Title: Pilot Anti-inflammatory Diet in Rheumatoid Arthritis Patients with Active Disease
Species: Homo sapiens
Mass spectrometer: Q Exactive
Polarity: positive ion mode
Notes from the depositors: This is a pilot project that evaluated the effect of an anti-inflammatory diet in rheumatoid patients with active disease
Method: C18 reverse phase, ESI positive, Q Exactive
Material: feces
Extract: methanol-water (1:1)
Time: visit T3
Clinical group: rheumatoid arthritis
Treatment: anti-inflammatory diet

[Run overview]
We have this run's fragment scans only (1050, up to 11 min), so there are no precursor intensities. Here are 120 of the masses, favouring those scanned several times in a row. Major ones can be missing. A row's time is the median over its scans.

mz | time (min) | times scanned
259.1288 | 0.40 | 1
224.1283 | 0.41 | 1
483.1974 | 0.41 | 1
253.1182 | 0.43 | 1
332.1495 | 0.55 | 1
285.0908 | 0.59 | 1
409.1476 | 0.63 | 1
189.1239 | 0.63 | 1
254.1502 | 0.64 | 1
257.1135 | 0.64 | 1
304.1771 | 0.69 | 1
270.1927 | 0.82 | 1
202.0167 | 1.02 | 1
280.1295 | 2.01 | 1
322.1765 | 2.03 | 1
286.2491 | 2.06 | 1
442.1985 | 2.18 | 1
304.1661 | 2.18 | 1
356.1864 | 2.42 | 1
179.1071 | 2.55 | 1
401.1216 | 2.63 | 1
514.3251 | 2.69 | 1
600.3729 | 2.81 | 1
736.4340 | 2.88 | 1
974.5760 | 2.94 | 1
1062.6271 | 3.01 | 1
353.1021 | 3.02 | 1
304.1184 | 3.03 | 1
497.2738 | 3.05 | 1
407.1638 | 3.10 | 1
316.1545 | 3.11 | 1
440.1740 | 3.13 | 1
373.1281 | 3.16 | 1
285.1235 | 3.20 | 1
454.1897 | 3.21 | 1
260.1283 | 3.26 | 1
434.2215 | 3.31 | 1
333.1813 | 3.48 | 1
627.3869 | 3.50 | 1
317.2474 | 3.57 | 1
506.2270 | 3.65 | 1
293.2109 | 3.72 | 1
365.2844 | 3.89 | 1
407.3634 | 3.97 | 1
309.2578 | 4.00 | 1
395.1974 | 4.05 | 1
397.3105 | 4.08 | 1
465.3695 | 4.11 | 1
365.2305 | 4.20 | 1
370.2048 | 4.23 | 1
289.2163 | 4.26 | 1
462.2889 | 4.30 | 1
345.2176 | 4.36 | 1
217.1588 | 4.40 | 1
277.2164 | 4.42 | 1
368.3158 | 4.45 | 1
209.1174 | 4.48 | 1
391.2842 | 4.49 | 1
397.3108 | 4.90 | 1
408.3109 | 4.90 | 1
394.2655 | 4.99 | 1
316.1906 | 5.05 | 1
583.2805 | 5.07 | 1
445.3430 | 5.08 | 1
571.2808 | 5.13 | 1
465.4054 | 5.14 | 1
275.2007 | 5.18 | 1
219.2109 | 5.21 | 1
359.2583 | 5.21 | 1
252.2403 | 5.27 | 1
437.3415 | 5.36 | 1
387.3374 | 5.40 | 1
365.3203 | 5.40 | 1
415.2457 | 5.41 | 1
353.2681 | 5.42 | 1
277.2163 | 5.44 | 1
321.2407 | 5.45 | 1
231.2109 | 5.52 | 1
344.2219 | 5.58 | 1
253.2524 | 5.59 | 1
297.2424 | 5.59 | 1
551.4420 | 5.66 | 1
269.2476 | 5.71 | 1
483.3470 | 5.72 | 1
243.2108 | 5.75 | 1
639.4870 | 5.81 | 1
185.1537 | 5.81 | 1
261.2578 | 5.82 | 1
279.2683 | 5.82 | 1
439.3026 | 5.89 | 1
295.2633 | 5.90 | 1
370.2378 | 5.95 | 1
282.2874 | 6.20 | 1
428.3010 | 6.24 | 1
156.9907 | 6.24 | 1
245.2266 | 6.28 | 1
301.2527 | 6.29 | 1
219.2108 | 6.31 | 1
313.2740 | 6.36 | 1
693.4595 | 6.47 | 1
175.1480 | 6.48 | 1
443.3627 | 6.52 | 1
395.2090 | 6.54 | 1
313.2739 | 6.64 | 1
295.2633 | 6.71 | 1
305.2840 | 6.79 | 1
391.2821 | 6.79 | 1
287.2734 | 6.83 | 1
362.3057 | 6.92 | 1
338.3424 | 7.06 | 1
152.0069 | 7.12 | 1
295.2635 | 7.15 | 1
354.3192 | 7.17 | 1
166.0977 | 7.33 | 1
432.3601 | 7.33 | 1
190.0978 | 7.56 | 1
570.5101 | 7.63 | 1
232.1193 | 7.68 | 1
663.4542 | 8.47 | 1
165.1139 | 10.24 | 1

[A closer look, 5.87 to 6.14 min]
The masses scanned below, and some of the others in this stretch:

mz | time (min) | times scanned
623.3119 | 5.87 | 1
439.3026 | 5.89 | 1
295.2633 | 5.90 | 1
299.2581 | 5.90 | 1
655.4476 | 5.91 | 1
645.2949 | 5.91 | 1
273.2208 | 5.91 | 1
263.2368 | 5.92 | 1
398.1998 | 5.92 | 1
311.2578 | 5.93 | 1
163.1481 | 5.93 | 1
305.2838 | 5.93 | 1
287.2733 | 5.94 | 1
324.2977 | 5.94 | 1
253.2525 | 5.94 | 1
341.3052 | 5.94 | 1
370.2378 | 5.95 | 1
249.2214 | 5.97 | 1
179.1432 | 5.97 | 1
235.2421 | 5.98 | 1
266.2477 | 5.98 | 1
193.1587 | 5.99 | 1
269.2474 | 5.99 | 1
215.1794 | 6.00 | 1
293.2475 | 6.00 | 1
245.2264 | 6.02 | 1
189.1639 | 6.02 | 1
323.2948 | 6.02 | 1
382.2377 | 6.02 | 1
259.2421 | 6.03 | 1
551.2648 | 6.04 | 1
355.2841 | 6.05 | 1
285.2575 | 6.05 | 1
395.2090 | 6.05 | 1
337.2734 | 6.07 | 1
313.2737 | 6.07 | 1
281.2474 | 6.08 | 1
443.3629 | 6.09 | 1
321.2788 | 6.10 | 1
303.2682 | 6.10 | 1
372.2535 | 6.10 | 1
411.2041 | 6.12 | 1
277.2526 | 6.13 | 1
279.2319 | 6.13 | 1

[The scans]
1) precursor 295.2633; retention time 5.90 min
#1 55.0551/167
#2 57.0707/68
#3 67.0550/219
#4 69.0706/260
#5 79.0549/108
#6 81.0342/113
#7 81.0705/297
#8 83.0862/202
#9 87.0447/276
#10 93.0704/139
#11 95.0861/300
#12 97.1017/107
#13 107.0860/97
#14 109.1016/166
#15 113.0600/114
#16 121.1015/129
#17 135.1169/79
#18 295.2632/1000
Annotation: The ion is C19H35O2+.
Assigned peaks:
  55.0551: C4H7+
  57.0707: C4H9+
  67.0550: C5H7+
  69.0706: C5H9+
  79.0549: C6H7+
  81.0342: C5H5O+
  81.0705: C6H9+
  83.0862: C6H11+
  87.0447: C4H7O2+
  93.0704: C7H9+
  95.0861: C7H11+
  97.1017: C7H13+ (loss of C12H22O2)
  107.0860: C8H11+ (loss of C11H24O2)
  109.1016: C8H13+ (loss of C11H22O2)
  113.0600: C6H9O2+ (loss of C13H26)
  121.1015: C9H13+ (loss of C10H22O2)
  135.1169: C10H15+ (loss of C9H20O2)
  295.2632: C19H35O2+ precursor

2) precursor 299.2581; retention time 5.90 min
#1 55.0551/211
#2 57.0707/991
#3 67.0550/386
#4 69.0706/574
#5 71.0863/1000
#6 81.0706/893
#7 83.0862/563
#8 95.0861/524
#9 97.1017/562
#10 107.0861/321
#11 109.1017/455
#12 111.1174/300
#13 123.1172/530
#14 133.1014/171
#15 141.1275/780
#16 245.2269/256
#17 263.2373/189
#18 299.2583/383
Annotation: The ion is C18H35O3+.
Assigned peaks:
  55.0551: C4H7+
  57.0707: C4H9+
  67.0550: C5H7+
  69.0706: C5H9+
  71.0863: C5H11+
  81.0706: C6H9+
  83.0862: C6H11+
  95.0861: C7H11+
  97.1017: C7H13+
  107.0861: C8H11+
  109.1017: C8H13+ (loss of C10H22O3)
  111.1174: C8H15+ (loss of C10H20O3)
  123.1172: C9H15+ (loss of C9H20O3)
  133.1014: C10H13+
  141.1275: C9H17O+ (loss of C9H18O2)
  245.2269: C18H29+ (loss of 3 H2O)
  263.2373: C18H31O+ (loss of 2 H2O)
  299.2583: C18H35O3+ precursor

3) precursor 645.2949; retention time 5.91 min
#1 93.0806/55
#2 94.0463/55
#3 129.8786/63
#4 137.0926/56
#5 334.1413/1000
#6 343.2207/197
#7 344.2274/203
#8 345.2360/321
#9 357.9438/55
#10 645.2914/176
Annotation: The ion is C38H42N2NaO6+. This ion alone may not settle the call.
Assigned peaks:
  137.0926: C4H13N2O3+
  334.1413: C19H21NNaO3+
  645.2914: C38H42N2NaO6+ precursor

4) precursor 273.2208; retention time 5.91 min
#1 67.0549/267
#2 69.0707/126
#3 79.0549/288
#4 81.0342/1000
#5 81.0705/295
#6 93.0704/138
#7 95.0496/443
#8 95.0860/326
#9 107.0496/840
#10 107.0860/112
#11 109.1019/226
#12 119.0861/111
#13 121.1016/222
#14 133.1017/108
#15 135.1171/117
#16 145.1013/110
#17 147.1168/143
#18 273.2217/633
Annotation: The ion is C19H29O+.
Assigned peaks:
  67.0549: C5H7+
  69.0707: C5H9+
  79.0549: C6H7+ (loss of C13H22O)
  81.0342: C5H5O+ (loss of C14H24)
  81.0705: C6H9+ (loss of C13H20O)
  93.0704: C7H9+ (loss of C12H20O)
  95.0496: C6H7O+ (loss of C13H22)
  95.0860: C7H11+ (loss of C12H18O)
  107.0496: C7H7O+ (loss of C12H22)
  107.0860: C8H11+ (loss of C11H18O)
  109.1019: C8H13+ (loss of C11H16O)
  119.0861: C9H11+ (loss of C10H18O)
  121.1016: C9H13+ (loss of C10H16O)
  133.1017: C10H13+ (loss of C9H16O)
  135.1171: C10H15+ (loss of C9H14O)
  145.1013: C11H13+ (loss of C8H16O)
  147.1168: C11H15+ (loss of C8H14O)
  273.2217: C19H29O+ precursor

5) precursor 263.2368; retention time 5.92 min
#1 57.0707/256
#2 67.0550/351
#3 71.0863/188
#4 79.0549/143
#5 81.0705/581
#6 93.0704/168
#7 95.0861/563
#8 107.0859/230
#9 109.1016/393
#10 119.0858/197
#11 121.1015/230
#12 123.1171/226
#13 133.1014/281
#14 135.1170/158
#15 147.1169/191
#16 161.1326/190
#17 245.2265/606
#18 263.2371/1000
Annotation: The ion is C18H31O+.
Assigned peaks:
  57.0707: C4H9+
  67.0550: C5H7+ (loss of C13H24O)
  71.0863: C5H11+ (loss of C13H20O)
  79.0549: C6H7+ (loss of C12H24O)
  81.0705: C6H9+ (loss of C12H22O)
  93.0704: C7H9+ (loss of C11H22O)
  95.0861: C7H11+ (loss of C11H20O)
  107.0859: C8H11+ (loss of C10H20O)
  109.1016: C8H13+ (loss of C10H18O)
  119.0858: C9H11+ (loss of C9H20O)
  121.1015: C9H13+ (loss of C9H18O)
  123.1171: C9H15+ (loss of C9H16O)
  133.1014: C10H13+ (loss of C8H18O)
  135.1170: C10H15+ (loss of C8H16O)
  147.1169: C11H15+ (loss of C7H16O)
  161.1326: C12H17+ (loss of C6H14O)
  245.2265: C18H29+ (loss of H2O)
  263.2371: C18H31O+ precursor

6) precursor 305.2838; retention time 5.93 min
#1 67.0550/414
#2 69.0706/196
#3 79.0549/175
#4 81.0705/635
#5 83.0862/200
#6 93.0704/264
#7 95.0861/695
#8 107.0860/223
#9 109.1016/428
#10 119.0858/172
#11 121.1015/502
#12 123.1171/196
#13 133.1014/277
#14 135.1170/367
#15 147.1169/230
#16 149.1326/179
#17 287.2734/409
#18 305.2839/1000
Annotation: The ion is C21H37O+.
Assigned peaks:
  67.0550: C5H7+
  69.0706: C5H9+
  79.0549: C6H7+
  81.0705: C6H9+
  83.0862: C6H11+
  93.0704: C7H9+
  95.0861: C7H11+
  107.0860: C8H11+ (loss of C13H26O)
  109.1016: C8H13+ (loss of C13H24O)
  119.0858: C9H11+ (loss of C12H26O)
  121.1015: C9H13+ (loss of C12H24O)
  123.1171: C9H15+ (loss of C12H22O)
  133.1014: C10H13+ (loss of C11H24O)
  135.1170: C10H15+ (loss of C11H22O)
  147.1169: C11H15+ (loss of C10H22O)
  149.1326: C11H17+ (loss of C10H20O)
  287.2734: C21H35+ (loss of H2O)
  305.2839: C21H37O+ precursor

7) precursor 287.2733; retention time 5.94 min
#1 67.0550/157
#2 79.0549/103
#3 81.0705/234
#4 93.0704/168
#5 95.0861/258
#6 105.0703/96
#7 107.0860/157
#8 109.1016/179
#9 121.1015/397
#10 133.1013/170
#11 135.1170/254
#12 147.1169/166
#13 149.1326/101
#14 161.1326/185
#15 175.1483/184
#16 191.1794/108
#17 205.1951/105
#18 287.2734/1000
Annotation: The ion is C21H35+.
Assigned peaks:
  67.0550: C5H7+
  79.0549: C6H7+
  81.0705: C6H9+
  93.0704: C7H9+ (loss of C14H26)
  95.0861: C7H11+ (loss of C14H24)
  105.0703: C8H9+ (loss of C13H26)
  107.0860: C8H11+ (loss of C13H24)
  109.1016: C8H13+ (loss of C13H22)
  121.1015: C9H13+ (loss of C12H22)
  133.1013: C10H13+ (loss of C11H22)
  135.1170: C10H15+ (loss of C11H20)
  147.1169: C11H15+ (loss of C10H20)
  149.1326: C11H17+ (loss of C10H18)
  161.1326: C12H17+ (loss of C9H18)
  175.1483: C13H19+ (loss of C8H16)
  191.1794: C14H23+ (loss of C7H12)
  205.1951: C15H25+ (loss of C6H10)
  287.2734: C21H35+ precursor

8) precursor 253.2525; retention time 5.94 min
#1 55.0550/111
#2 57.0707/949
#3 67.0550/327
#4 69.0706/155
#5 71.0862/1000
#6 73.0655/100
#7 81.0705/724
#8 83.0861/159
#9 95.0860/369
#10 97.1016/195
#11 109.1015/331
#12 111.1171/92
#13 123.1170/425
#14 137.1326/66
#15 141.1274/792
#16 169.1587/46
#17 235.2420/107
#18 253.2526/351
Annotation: The ion is C17H33O+.
Assigned peaks:
  55.0550: C4H7+ (loss of C13H26O)
  57.0707: C4H9+ (loss of C13H24O)
  67.0550: C5H7+ (loss of C12H26O)
  69.0706: C5H9+ (loss of C12H24O)
  71.0862: C5H11+ (loss of C12H22O)
  73.0655: C4H9O+ (loss of C13H24)
  81.0705: C6H9+ (loss of C11H24O)
  83.0861: C6H11+ (loss of C11H22O)
  95.0860: C7H11+ (loss of C10H22O)
  97.1016: C7H13+ (loss of C10H20O)
  109.1015: C8H13+ (loss of C9H20O)
  111.1171: C8H15+ (loss of C9H18O)
  123.1170: C9H15+ (loss of C8H18O)
  137.1326: C10H17+ (loss of C7H16O)
  141.1274: C9H17O+ (loss of C8H16)
  169.1587: C11H21O+ (loss of C6H12)
  235.2420: C17H31+ (loss of H2O)
  253.2526: C17H33O+ precursor

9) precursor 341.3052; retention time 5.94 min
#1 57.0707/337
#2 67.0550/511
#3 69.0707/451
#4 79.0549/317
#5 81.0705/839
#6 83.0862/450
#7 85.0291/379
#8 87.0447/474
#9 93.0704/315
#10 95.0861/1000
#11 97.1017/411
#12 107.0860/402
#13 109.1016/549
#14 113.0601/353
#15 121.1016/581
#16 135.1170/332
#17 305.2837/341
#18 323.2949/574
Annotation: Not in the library, but it fragments like FA 22:1 offset by +1.9793 = +O -CH2. So [M+H]+ of C21H40O3. The scaffold is a hypothesis.
Assigned peaks:
  57.0707: C4H9+
  67.0550: C5H7+
  69.0707: C5H9+
  79.0549: C6H7+
  81.0705: C6H9+
  83.0862: C6H11+
  85.0291: C4H5O2+
  87.0447: C4H7O2+
  93.0704: C7H9+
  95.0861: C7H11+
  97.1017: C7H13+
  107.0860: C8H11+
  109.1016: C8H13+
  113.0601: C6H9O2+
  121.1016: C9H13+
  135.1170: C10H15+
  305.2837: C21H37O+ (loss of 2 H2O)
  323.2949: C21H39O2+ (loss of H2O)

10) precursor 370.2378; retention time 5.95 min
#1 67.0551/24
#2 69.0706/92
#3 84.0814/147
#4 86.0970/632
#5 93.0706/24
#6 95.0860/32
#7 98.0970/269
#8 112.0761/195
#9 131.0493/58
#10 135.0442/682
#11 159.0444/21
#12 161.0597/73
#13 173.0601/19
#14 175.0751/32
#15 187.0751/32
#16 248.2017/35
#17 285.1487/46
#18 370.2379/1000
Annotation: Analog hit: Piperolein B | O=C(CCCCCCC=Cc1ccc2c(c1)OCO2)N1CCCCC1 | [M+H]+ | delta +26.0157 | +C2H2. Likely C23H31NO3, observed as [M+H]+. Reads as C2H2 more (two carbons and a double bond). The scaffold is a hypothesis.
Assigned peaks:
  67.0551: C5H7+
  69.0706: C5H9+
  84.0814: C5H10N+
  86.0970: C5H12N+
  93.0706: C7H9+
  95.0860: C7H11+
  98.0970: C6H12N+
  112.0761: C6H10NO+
  131.0493: C9H7O+
  135.0442: C8H7O2+
  161.0597: C10H9O2+
  175.0751: C11H11O2+ (loss of C12H21NO)
  187.0751: C12H11O2+ (loss of C11H21NO)
  248.2017: C16H26NO+ (loss of C7H6O2)
  285.1487: C18H21O3+ (loss of C5H11N)
  370.2379: C23H32NO3+ precursor

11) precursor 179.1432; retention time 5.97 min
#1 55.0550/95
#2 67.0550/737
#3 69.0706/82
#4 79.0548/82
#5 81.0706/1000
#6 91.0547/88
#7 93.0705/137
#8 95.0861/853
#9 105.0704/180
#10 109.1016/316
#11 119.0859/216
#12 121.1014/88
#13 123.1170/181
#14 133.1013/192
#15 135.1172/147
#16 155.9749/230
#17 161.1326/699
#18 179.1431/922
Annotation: The ion is C12H19O+.
Assigned peaks:
  55.0550: C4H7+ (loss of C8H12O)
  67.0550: C5H7+ (loss of C7H12O)
  69.0706: C5H9+ (loss of C7H10O)
  79.0548: C6H7+ (loss of C6H12O)
  81.0706: C6H9+ (loss of C6H10O)
  91.0547: C7H7+ (loss of C5H12O)
  93.0705: C7H9+ (loss of C5H10O)
  95.0861: C7H11+ (loss of C5H8O)
  105.0704: C8H9+ (loss of C4H10O)
  109.1016: C8H13+ (loss of C4H6O)
  119.0859: C9H11+ (loss of C3H8O)
  121.1014: C9H13+ (loss of C3H6O)
  123.1170: C9H15+ (loss of C3H4O)
  133.1013: C10H13+ (loss of C2H6O)
  135.1172: C10H15+ (loss of C2H4O)
  161.1326: C12H17+ (loss of H2O)
  179.1431: C12H19O+ precursor

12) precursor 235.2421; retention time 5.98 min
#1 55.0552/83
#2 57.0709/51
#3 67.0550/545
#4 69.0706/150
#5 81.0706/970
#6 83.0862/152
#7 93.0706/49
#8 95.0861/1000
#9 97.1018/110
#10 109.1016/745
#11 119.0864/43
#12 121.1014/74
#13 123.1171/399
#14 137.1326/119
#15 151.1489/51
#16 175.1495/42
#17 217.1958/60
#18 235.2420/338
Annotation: The ion is C17H31+.
Candidates, with the chance of each:
  heptadeca-8,10-dien-7-ol, CCCCCCC=CC=CC(O)CCCCCC as [M+H-H2O]+ (0.14)
  heptadeca-9,11-dien-8-ol, CCCCCC=CC=CC(O)CCCCCCC as [M+H-H2O]+ (0.14)
  heptadeca-7,9-dien-6-ol, CCCCCCCC=CC=CC(O)CCCCC as [M+H-H2O]+ (0.13)
  3Z,6Z,9Z-Heptadecatriene, CCC=CCC=CCC=CCCCCCCC as [M+H]+ (0.08)
  something else (0.51)
Assigned peaks:
  55.0552: C4H7+ (loss of C13H24)
  57.0709: C4H9+ (loss of C13H22)
  67.0550: C5H7+ (loss of C12H24)
  69.0706: C5H9+ (loss of C12H22)
  81.0706: C6H9+ (loss of C11H22)
  83.0862: C6H11+ (loss of C11H20)
  93.0706: C7H9+ (loss of C10H22)
  95.0861: C7H11+ (loss of C10H20)
  97.1018: C7H13+ (loss of C10H18)
  109.1016: C8H13+ (loss of C9H18)
  121.1014: C9H13+ (loss of C8H18)
  123.1171: C9H15+ (loss of C8H16)
  137.1326: C10H17+ (loss of C7H14)
  151.1489: C11H19+ (loss of C6H12)
  235.2420: C17H31+ precursor

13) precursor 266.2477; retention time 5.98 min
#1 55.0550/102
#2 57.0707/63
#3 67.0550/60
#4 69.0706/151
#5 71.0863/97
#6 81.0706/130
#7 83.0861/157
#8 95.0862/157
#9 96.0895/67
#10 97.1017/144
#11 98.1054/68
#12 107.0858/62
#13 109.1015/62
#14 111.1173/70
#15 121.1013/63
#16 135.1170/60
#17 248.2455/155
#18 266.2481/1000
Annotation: Ion formula probably C17H32NO+.
Assigned peaks:
  55.0550: C4H7+
  57.0707: C4H9+
  67.0550: C5H7+ (loss of C12H25NO)
  69.0706: C5H9+ (loss of C12H23NO)
  71.0863: C5H11+ (loss of C12H21NO)
  81.0706: C6H9+ (loss of C11H23NO)
  83.0861: C6H11+ (loss of C11H21NO)
  95.0862: C7H11+ (loss of C10H21NO)
  97.1017: C7H13+ (loss of C10H19NO)
  107.0858: C8H11+ (loss of C9H21NO)
  109.1015: C8H13+ (loss of C9H19NO)
  111.1173: C8H15+ (loss of C9H17NO)
  121.1013: C9H13+ (loss of C8H19NO)
  135.1170: C10H15+ (loss of C7H17NO)
  266.2481: C17H32NO+ precursor

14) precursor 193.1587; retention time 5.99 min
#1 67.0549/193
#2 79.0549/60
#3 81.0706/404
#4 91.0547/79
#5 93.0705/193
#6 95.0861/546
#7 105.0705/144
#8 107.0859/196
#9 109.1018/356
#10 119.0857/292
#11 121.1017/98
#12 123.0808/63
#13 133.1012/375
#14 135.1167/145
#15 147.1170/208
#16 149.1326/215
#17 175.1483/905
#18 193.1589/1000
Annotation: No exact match. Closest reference: 12-Hydroxy lauric acid, O=C(O)CCCCCCCCCCCO ([M+H-2H2O]+ 181.1587), shifted by +12.0000 (+C). That gives C13H21O+.
Assigned peaks:
  67.0549: C5H7+ (loss of C8H14O)
  79.0549: C6H7+ (loss of C7H14O)
  81.0706: C6H9+ (loss of C7H12O)
  91.0547: C7H7+ (loss of C6H14O)
  93.0705: C7H9+ (loss of C6H12O)
  95.0861: C7H11+ (loss of C6H10O)
  105.0705: C8H9+ (loss of C5H12O)
  107.0859: C8H11+ (loss of C5H10O)
  109.1018: C8H13+ (loss of C5H8O)
  119.0857: C9H11+ (loss of C4H10O)
  121.1017: C9H13+ (loss of C4H8O)
  123.0808: C8H11O+ (loss of C5H10)
  133.1012: C10H13+ (loss of C3H8O)
  135.1167: C10H15+ (loss of C3H6O)
  147.1170: C11H15+ (loss of C2H6O)
  149.1326: C11H17+ (loss of C2H4O)
  175.1483: C13H19+ (loss of H2O)
  193.1589: C13H21O+ precursor

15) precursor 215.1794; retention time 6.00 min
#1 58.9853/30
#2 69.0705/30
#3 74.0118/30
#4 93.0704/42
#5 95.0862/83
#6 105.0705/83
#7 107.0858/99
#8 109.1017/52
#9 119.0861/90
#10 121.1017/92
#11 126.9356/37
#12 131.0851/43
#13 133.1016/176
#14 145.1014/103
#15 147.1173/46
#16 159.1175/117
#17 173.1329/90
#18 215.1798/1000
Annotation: The ion is C16H23+.
Assigned peaks:
  69.0705: C5H9+ (loss of C11H14)
  93.0704: C7H9+ (loss of C9H14)
  95.0862: C7H11+ (loss of C9H12)
  105.0705: C8H9+ (loss of C8H14)
  107.0858: C8H11+ (loss of C8H12)
  109.1017: C8H13+ (loss of C8H10)
  119.0861: C9H11+ (loss of C7H12)
  121.1017: C9H13+ (loss of C7H10)
  131.0851: C10H11+ (loss of C6H12)
  133.1016: C10H13+ (loss of C6H10)
  145.1014: C11H13+ (loss of C5H10)
  147.1173: C11H15+ (loss of C5H8)
  159.1175: C12H15+ (loss of C4H8)
  173.1329: C13H17+ (loss of C3H6)
  215.1798: C16H23+ precursor

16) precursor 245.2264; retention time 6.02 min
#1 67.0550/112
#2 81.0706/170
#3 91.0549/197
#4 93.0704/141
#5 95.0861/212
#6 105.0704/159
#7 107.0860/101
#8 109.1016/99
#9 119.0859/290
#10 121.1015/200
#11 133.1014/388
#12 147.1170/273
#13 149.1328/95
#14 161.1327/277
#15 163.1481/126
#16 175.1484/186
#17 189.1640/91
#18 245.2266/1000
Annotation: The ion is C18H29+.
Assigned peaks:
  67.0550: C5H7+ (loss of C13H22)
  81.0706: C6H9+ (loss of C12H20)
  91.0549: C7H7+ (loss of C11H22)
  93.0704: C7H9+ (loss of C11H20)
  95.0861: C7H11+ (loss of C11H18)
  105.0704: C8H9+ (loss of C10H20)
  107.0860: C8H11+ (loss of C10H18)
  109.1016: C8H13+ (loss of C10H16)
  119.0859: C9H11+ (loss of C9H18)
  121.1015: C9H13+ (loss of C9H16)
  133.1014: C10H13+ (loss of C8H16)
  147.1170: C11H15+ (loss of C7H14)
  149.1328: C11H17+ (loss of C7H12)
  161.1327: C12H17+ (loss of C6H12)
  163.1481: C12H19+ (loss of C6H10)
  175.1484: C13H19+ (loss of C5H10)
  189.1640: C14H21+ (loss of C4H8)
  245.2266: C18H29+ precursor

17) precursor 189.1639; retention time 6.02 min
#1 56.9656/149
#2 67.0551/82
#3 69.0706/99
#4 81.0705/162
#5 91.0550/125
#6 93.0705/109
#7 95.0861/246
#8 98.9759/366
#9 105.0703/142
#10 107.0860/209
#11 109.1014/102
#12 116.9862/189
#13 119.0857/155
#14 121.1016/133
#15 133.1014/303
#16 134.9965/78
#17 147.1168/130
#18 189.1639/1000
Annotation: The ion is C14H21+.
Assigned peaks:
  67.0551: C5H7+ (loss of C9H14)
  69.0706: C5H9+ (loss of C9H12)
  81.0705: C6H9+ (loss of C8H12)
  91.0550: C7H7+ (loss of C7H14)
  93.0705: C7H9+ (loss of C7H12)
  95.0861: C7H11+ (loss of C7H10)
  105.0703: C8H9+ (loss of C6H12)
  107.0860: C8H11+ (loss of C6H10)
  109.1014: C8H13+ (loss of C6H8)
  119.0857: C9H11+ (loss of C5H10)
  121.1016: C9H13+ (loss of C5H8)
  133.1014: C10H13+ (loss of C4H8)
  147.1168: C11H15+ (loss of C3H6)
  189.1639: C14H21+ precursor

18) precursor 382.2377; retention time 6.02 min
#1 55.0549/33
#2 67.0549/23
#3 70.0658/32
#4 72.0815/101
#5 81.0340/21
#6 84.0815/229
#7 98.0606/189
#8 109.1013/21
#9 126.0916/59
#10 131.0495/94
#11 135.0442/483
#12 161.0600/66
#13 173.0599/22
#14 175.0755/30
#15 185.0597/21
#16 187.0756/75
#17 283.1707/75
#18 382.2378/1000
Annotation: Tentatively O=C(C=CC=CCCCCCCC=Cc1ccc2c(c1)OCO2)N1CCCC1 or a related isomer (C24H31NO3, [M+H]+). Likely class: Benzodioxoles.
Candidates for C24H31NO3 [M+H]+, with the chance of each:
  O=C(C=CC=CCCCCCCC=Cc1ccc2c(c1)OCO2)N1CCCC1 (0.19)
  CC(C)CNC(=O)C=CC=CC=CCCCCC=Cc1ccc2c(c1)OCO2 (in silico) (0.04)
  something else (0.77)
Assigned peaks:
  55.0549: C4H7+
  67.0549: C5H7+
  70.0658: C4H8N+
  72.0815: C4H10N+
  81.0340: C5H5O+
  84.0815: C5H10N+
  98.0606: C5H8NO+
  109.1013: C8H13+
  126.0916: C7H12NO+
  131.0495: C9H7O+
  135.0442: C8H7O2+
  161.0600: C10H9O2+
  173.0599: C11H9O2+
  175.0755: C11H11O2+
  185.0597: C12H9O2+ (loss of C12H23NO)
  187.0756: C12H11O2+ (loss of C12H21NO)
  283.1707: C19H23O2+ (loss of C5H9NO)
  382.2378: C24H32NO3+ precursor

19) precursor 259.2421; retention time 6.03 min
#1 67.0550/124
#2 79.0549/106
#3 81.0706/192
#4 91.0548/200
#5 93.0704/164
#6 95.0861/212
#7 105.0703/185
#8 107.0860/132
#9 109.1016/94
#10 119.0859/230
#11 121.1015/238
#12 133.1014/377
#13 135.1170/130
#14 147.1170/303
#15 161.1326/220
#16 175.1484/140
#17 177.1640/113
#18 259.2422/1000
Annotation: The ion is C19H31+.
Assigned peaks:
  67.0550: C5H7+ (loss of C14H24)
  79.0549: C6H7+ (loss of C13H24)
  81.0706: C6H9+ (loss of C13H22)
  91.0548: C7H7+ (loss of C12H24)
  93.0704: C7H9+ (loss of C12H22)
  95.0861: C7H11+ (loss of C12H20)
  105.0703: C8H9+ (loss of C11H22)
  107.0860: C8H11+ (loss of C11H20)
  109.1016: C8H13+ (loss of C11H18)
  119.0859: C9H11+ (loss of C10H20)
  121.1015: C9H13+ (loss of C10H18)
  133.1014: C10H13+ (loss of C9H18)
  135.1170: C10H15+ (loss of C9H16)
  147.1170: C11H15+ (loss of C8H16)
  161.1326: C12H17+ (loss of C7H14)
  175.1484: C13H19+ (loss of C6H12)
  177.1640: C13H21+ (loss of C6H10)
  259.2422: C19H31+ precursor

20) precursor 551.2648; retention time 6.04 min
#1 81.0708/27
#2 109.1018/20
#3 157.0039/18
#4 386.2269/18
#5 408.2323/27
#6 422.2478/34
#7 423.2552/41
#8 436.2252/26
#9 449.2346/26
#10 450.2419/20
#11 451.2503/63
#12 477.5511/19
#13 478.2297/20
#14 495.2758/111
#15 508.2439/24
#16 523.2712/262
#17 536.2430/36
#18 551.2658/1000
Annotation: Precursor loses CO to 523.2712. Formula candidates: C32H39O8+ 0.67. Assuming C32H39O8+: fragments: 523.2712 C31H39O7+, 495.2758 C30H39O6+, 451.2503 C28H35O5+, 449.2346 C28H33O5+, 423.2552 C27H35O4+, 109.1018 C8H13+, 81.0708 C6H9+. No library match.

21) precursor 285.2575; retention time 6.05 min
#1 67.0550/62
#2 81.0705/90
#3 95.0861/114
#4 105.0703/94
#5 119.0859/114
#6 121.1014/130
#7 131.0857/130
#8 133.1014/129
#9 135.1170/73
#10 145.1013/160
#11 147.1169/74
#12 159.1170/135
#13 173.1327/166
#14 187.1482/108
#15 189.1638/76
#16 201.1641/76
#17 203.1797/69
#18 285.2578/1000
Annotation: The ion is C21H33+.
Assigned peaks:
  67.0550: C5H7+
  81.0705: C6H9+
  95.0861: C7H11+ (loss of C14H22)
  105.0703: C8H9+ (loss of C13H24)
  119.0859: C9H11+ (loss of C12H22)
  121.1014: C9H13+ (loss of C12H20)
  131.0857: C10H11+ (loss of C11H22)
  133.1014: C10H13+ (loss of C11H20)
  135.1170: C10H15+ (loss of C11H18)
  145.1013: C11H13+ (loss of C10H20)
  147.1169: C11H15+ (loss of C10H18)
  159.1170: C12H15+ (loss of C9H18)
  173.1327: C13H17+ (loss of C8H16)
  187.1482: C14H19+ (loss of C7H14)
  189.1638: C14H21+ (loss of C7H12)
  201.1641: C15H21+ (loss of C6H12)
  203.1797: C15H23+ (loss of C6H10)
  285.2578: C21H33+ precursor

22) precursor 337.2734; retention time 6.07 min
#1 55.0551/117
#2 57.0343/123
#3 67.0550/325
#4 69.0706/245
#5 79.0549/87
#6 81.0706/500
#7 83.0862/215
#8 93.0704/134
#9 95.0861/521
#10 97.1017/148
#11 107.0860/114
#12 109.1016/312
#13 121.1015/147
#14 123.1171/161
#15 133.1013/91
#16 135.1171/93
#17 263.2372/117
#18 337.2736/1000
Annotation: The ion is C21H37O3+.
Assigned peaks:
  55.0551: C4H7+
  57.0343: C3H5O+
  67.0550: C5H7+
  69.0706: C5H9+
  79.0549: C6H7+
  81.0706: C6H9+
  83.0862: C6H11+
  93.0704: C7H9+
  95.0861: C7H11+
  97.1017: C7H13+
  107.0860: C8H11+
  109.1016: C8H13+
  121.1015: C9H13+
  123.1171: C9H15+
  133.1013: C10H13+
  135.1171: C10H15+
  263.2372: C18H31O+ (loss of C3H6O2)
  337.2736: C21H37O3+ precursor

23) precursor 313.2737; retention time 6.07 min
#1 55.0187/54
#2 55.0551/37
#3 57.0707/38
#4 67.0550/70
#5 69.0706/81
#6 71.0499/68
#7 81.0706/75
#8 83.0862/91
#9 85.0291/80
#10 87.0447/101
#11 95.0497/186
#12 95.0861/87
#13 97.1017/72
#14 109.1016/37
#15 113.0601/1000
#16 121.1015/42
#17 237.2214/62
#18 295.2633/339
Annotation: The ion is C19H37O3+.
Assigned peaks:
  55.0187: C3H3O+
  67.0550: C5H7+
  69.0706: C5H9+
  71.0499: C4H7O+
  81.0706: C6H9+
  83.0862: C6H11+
  85.0291: C4H5O2+
  87.0447: C4H7O2+
  95.0497: C6H7O+
  95.0861: C7H11+
  97.1017: C7H13+
  113.0601: C6H9O2+
  121.1015: C9H13+
  237.2214: C16H29O+ (loss of C3H8O2)
  295.2633: C19H35O2+ (loss of H2O)

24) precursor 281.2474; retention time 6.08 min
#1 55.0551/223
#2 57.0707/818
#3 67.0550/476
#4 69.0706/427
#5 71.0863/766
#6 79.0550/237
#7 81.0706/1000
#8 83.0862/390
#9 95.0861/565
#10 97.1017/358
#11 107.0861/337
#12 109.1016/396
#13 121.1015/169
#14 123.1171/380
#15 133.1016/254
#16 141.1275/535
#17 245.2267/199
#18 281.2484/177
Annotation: The ion is C18H33O2+.
Assigned peaks:
  55.0551: C4H7+
  57.0707: C4H9+
  67.0550: C5H7+
  69.0706: C5H9+
  71.0863: C5H11+
  79.0550: C6H7+
  81.0706: C6H9+
  83.0862: C6H11+ (loss of C12H22O2)
  95.0861: C7H11+ (loss of C11H22O2)
  97.1017: C7H13+ (loss of C11H20O2)
  107.0861: C8H11+ (loss of C10H22O2)
  109.1016: C8H13+ (loss of C10H20O2)
  121.1015: C9H13+ (loss of C9H20O2)
  123.1171: C9H15+ (loss of C9H18O2)
  133.1016: C10H13+
  141.1275: C9H17O+ (loss of C9H16O)
  245.2267: C18H29+ (loss of 2 H2O)
  281.2484: C18H33O2+ precursor

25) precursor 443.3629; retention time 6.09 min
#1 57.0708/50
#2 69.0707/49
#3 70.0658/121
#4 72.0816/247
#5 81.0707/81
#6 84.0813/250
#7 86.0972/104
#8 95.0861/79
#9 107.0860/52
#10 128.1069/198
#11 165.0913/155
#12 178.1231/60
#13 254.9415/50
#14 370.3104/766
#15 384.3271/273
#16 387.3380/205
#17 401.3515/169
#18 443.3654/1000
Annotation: Ion formula probably C28H47N2O2+.
Assigned peaks:
  57.0708: C4H9+
  69.0707: C5H9+
  70.0658: C4H8N+
  72.0816: C4H10N+
  81.0707: C6H9+
  84.0813: C5H10N+
  86.0972: C5H12N+
  95.0861: C7H11+
  107.0860: C8H11+
  128.1069: C7H14NO+
  165.0913: C10H13O2+
  178.1231: C11H16NO+
  370.3104: C25H40NO+ (loss of C3H7NO)
  384.3271: C26H42NO+ (loss of C2H5NO)
  387.3380: C25H43N2O+ (loss of C3H4O)
  443.3654: C28H47N2O2+ precursor

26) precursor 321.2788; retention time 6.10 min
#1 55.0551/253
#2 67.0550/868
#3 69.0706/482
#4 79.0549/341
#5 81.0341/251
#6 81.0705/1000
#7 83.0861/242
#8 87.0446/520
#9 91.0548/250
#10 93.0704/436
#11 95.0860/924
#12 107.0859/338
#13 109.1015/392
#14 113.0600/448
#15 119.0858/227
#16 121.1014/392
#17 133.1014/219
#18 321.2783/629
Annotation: The ion is C21H37O2+.
Assigned peaks:
  55.0551: C4H7+
  67.0550: C5H7+
  69.0706: C5H9+
  79.0549: C6H7+
  81.0341: C5H5O+
  81.0705: C6H9+
  83.0861: C6H11+
  87.0446: C4H7O2+
  91.0548: C7H7+
  93.0704: C7H9+
  95.0860: C7H11+
  107.0859: C8H11+
  109.1015: C8H13+
  113.0600: C6H9O2+
  119.0858: C9H11+
  121.1014: C9H13+
  133.1014: C10H13+ (loss of C11H24O2)
  321.2783: C21H37O2+ precursor

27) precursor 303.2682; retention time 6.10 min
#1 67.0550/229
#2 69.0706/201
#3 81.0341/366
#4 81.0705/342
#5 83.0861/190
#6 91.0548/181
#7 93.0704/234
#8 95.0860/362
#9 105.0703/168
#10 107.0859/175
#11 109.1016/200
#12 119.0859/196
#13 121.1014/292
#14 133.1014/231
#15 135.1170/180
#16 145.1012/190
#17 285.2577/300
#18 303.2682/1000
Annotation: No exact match. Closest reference: FA 20:3 ([M+H-H2O]+ 289.2526), shifted by +14.0157 (+CH2). Ion formula C21H35O+. Most simply one more CH2 (methylated form or homolog), position undetermined. The scaffold is a hypothesis.
Assigned peaks:
  67.0550: C5H7+
  69.0706: C5H9+
  81.0705: C6H9+
  83.0861: C6H11+
  91.0548: C7H7+
  93.0704: C7H9+
  95.0860: C7H11+
  105.0703: C8H9+ (loss of C13H26O)
  107.0859: C8H11+ (loss of C13H24O)
  109.1016: C8H13+ (loss of C13H22O)
  119.0859: C9H11+ (loss of C12H24O)
  121.1014: C9H13+ (loss of C12H22O)
  133.1014: C10H13+ (loss of C11H22O)
  135.1170: C10H15+ (loss of C11H20O)
  145.1012: C11H13+ (loss of C10H22O)
  285.2577: C21H33+ (loss of H2O)
  303.2682: C21H35O+ precursor

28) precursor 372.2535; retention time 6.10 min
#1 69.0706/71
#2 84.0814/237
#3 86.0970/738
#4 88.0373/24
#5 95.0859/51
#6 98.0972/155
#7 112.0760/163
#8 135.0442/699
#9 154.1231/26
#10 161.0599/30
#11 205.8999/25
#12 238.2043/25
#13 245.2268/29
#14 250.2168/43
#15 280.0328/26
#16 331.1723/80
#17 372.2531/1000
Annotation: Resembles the [M+H]+ spectrum of Piperolein B (O=C(CCCCCCC=Cc1ccc2c(c1)OCO2)N1CCCCC1, m/z 344.2220); the precursor differs by +C2H4. Formula C23H33NO3, [M+H]+. The formula is firmer than the structure.
Assigned peaks:
  69.0706: C5H9+
  84.0814: C5H10N+
  86.0970: C5H12N+
  95.0859: C7H11+
  98.0972: C6H12N+
  112.0760: C6H10NO+
  135.0442: C8H7O2+
  154.1231: C9H16NO+
  161.0599: C10H9O2+
  250.2168: C16H28NO+ (loss of C7H6O2)
  372.2531: C23H34NO3+ precursor

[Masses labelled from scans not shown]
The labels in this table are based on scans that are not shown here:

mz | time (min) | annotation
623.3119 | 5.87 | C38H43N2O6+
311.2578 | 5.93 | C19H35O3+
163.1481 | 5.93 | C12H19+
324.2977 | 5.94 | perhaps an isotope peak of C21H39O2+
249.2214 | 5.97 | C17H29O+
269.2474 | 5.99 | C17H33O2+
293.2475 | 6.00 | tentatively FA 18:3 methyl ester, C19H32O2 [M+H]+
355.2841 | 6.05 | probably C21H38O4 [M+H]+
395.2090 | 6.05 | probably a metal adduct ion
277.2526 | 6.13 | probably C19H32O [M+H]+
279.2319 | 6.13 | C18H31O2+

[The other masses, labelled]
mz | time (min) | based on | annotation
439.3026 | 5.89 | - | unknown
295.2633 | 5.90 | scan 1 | C19H35O2+
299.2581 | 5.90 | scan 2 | C18H35O3+
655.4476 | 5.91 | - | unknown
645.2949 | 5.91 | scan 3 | probably C38H42N2NaO6+
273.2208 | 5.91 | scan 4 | C19H29O+
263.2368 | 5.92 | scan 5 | C18H31O+
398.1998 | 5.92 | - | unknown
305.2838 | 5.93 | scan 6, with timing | probably [M+H-2H2O]+ of the molecule that gives 341.3052 (C21H40O3)
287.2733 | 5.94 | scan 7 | C21H35+
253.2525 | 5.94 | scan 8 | C17H33O+
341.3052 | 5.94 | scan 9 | probably C21H40O3 [M+H]+
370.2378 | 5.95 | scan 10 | probably C23H31NO3 [M+H]+
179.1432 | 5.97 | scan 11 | C12H19O+
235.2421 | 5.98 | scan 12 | C17H31+
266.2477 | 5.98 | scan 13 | tentatively C17H32NO+
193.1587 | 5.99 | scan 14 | C13H21O+
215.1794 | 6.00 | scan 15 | C16H23+
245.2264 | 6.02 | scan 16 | C18H29+
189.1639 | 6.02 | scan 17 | C14H21+
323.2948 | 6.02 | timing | probably [M+H-H2O]+ of the molecule that gives 341.3052 (C21H40O3)
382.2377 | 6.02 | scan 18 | tentatively O=C(C=CC=CCCCCCCC=Cc1ccc2c(c1)OCO2)N1CCCC1 or an isomer, C24H31NO3 [M+H]+
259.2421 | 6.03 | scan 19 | C19H31+
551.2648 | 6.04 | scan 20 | unknown
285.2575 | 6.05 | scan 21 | C21H33+
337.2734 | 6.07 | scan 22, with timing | probably [M+H-H2O]+ of the molecule that gives 355.2841 (C21H38O4)
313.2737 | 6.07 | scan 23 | C19H37O3+
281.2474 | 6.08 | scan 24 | C18H33O2+
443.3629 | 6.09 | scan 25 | tentatively C28H47N2O2+
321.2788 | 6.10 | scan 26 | C21H37O2+
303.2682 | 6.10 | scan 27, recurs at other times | C21H35O+ (perhaps background, or a peak's tail)
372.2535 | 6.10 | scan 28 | probably C23H33NO3 [M+H]+
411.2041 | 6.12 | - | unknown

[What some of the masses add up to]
- At 5.94 min, 3 masses probably come from one molecule, C21H40O3: 341.3052 [M+H]+, 323.2948 [M+H-H2O]+ and 305.2838 [M+H-2H2O]+.
- At 6.05 min, 2 masses probably come from one molecule, C21H38O4: 355.2841 [M+H]+ and 337.2734 [M+H-H2O]+.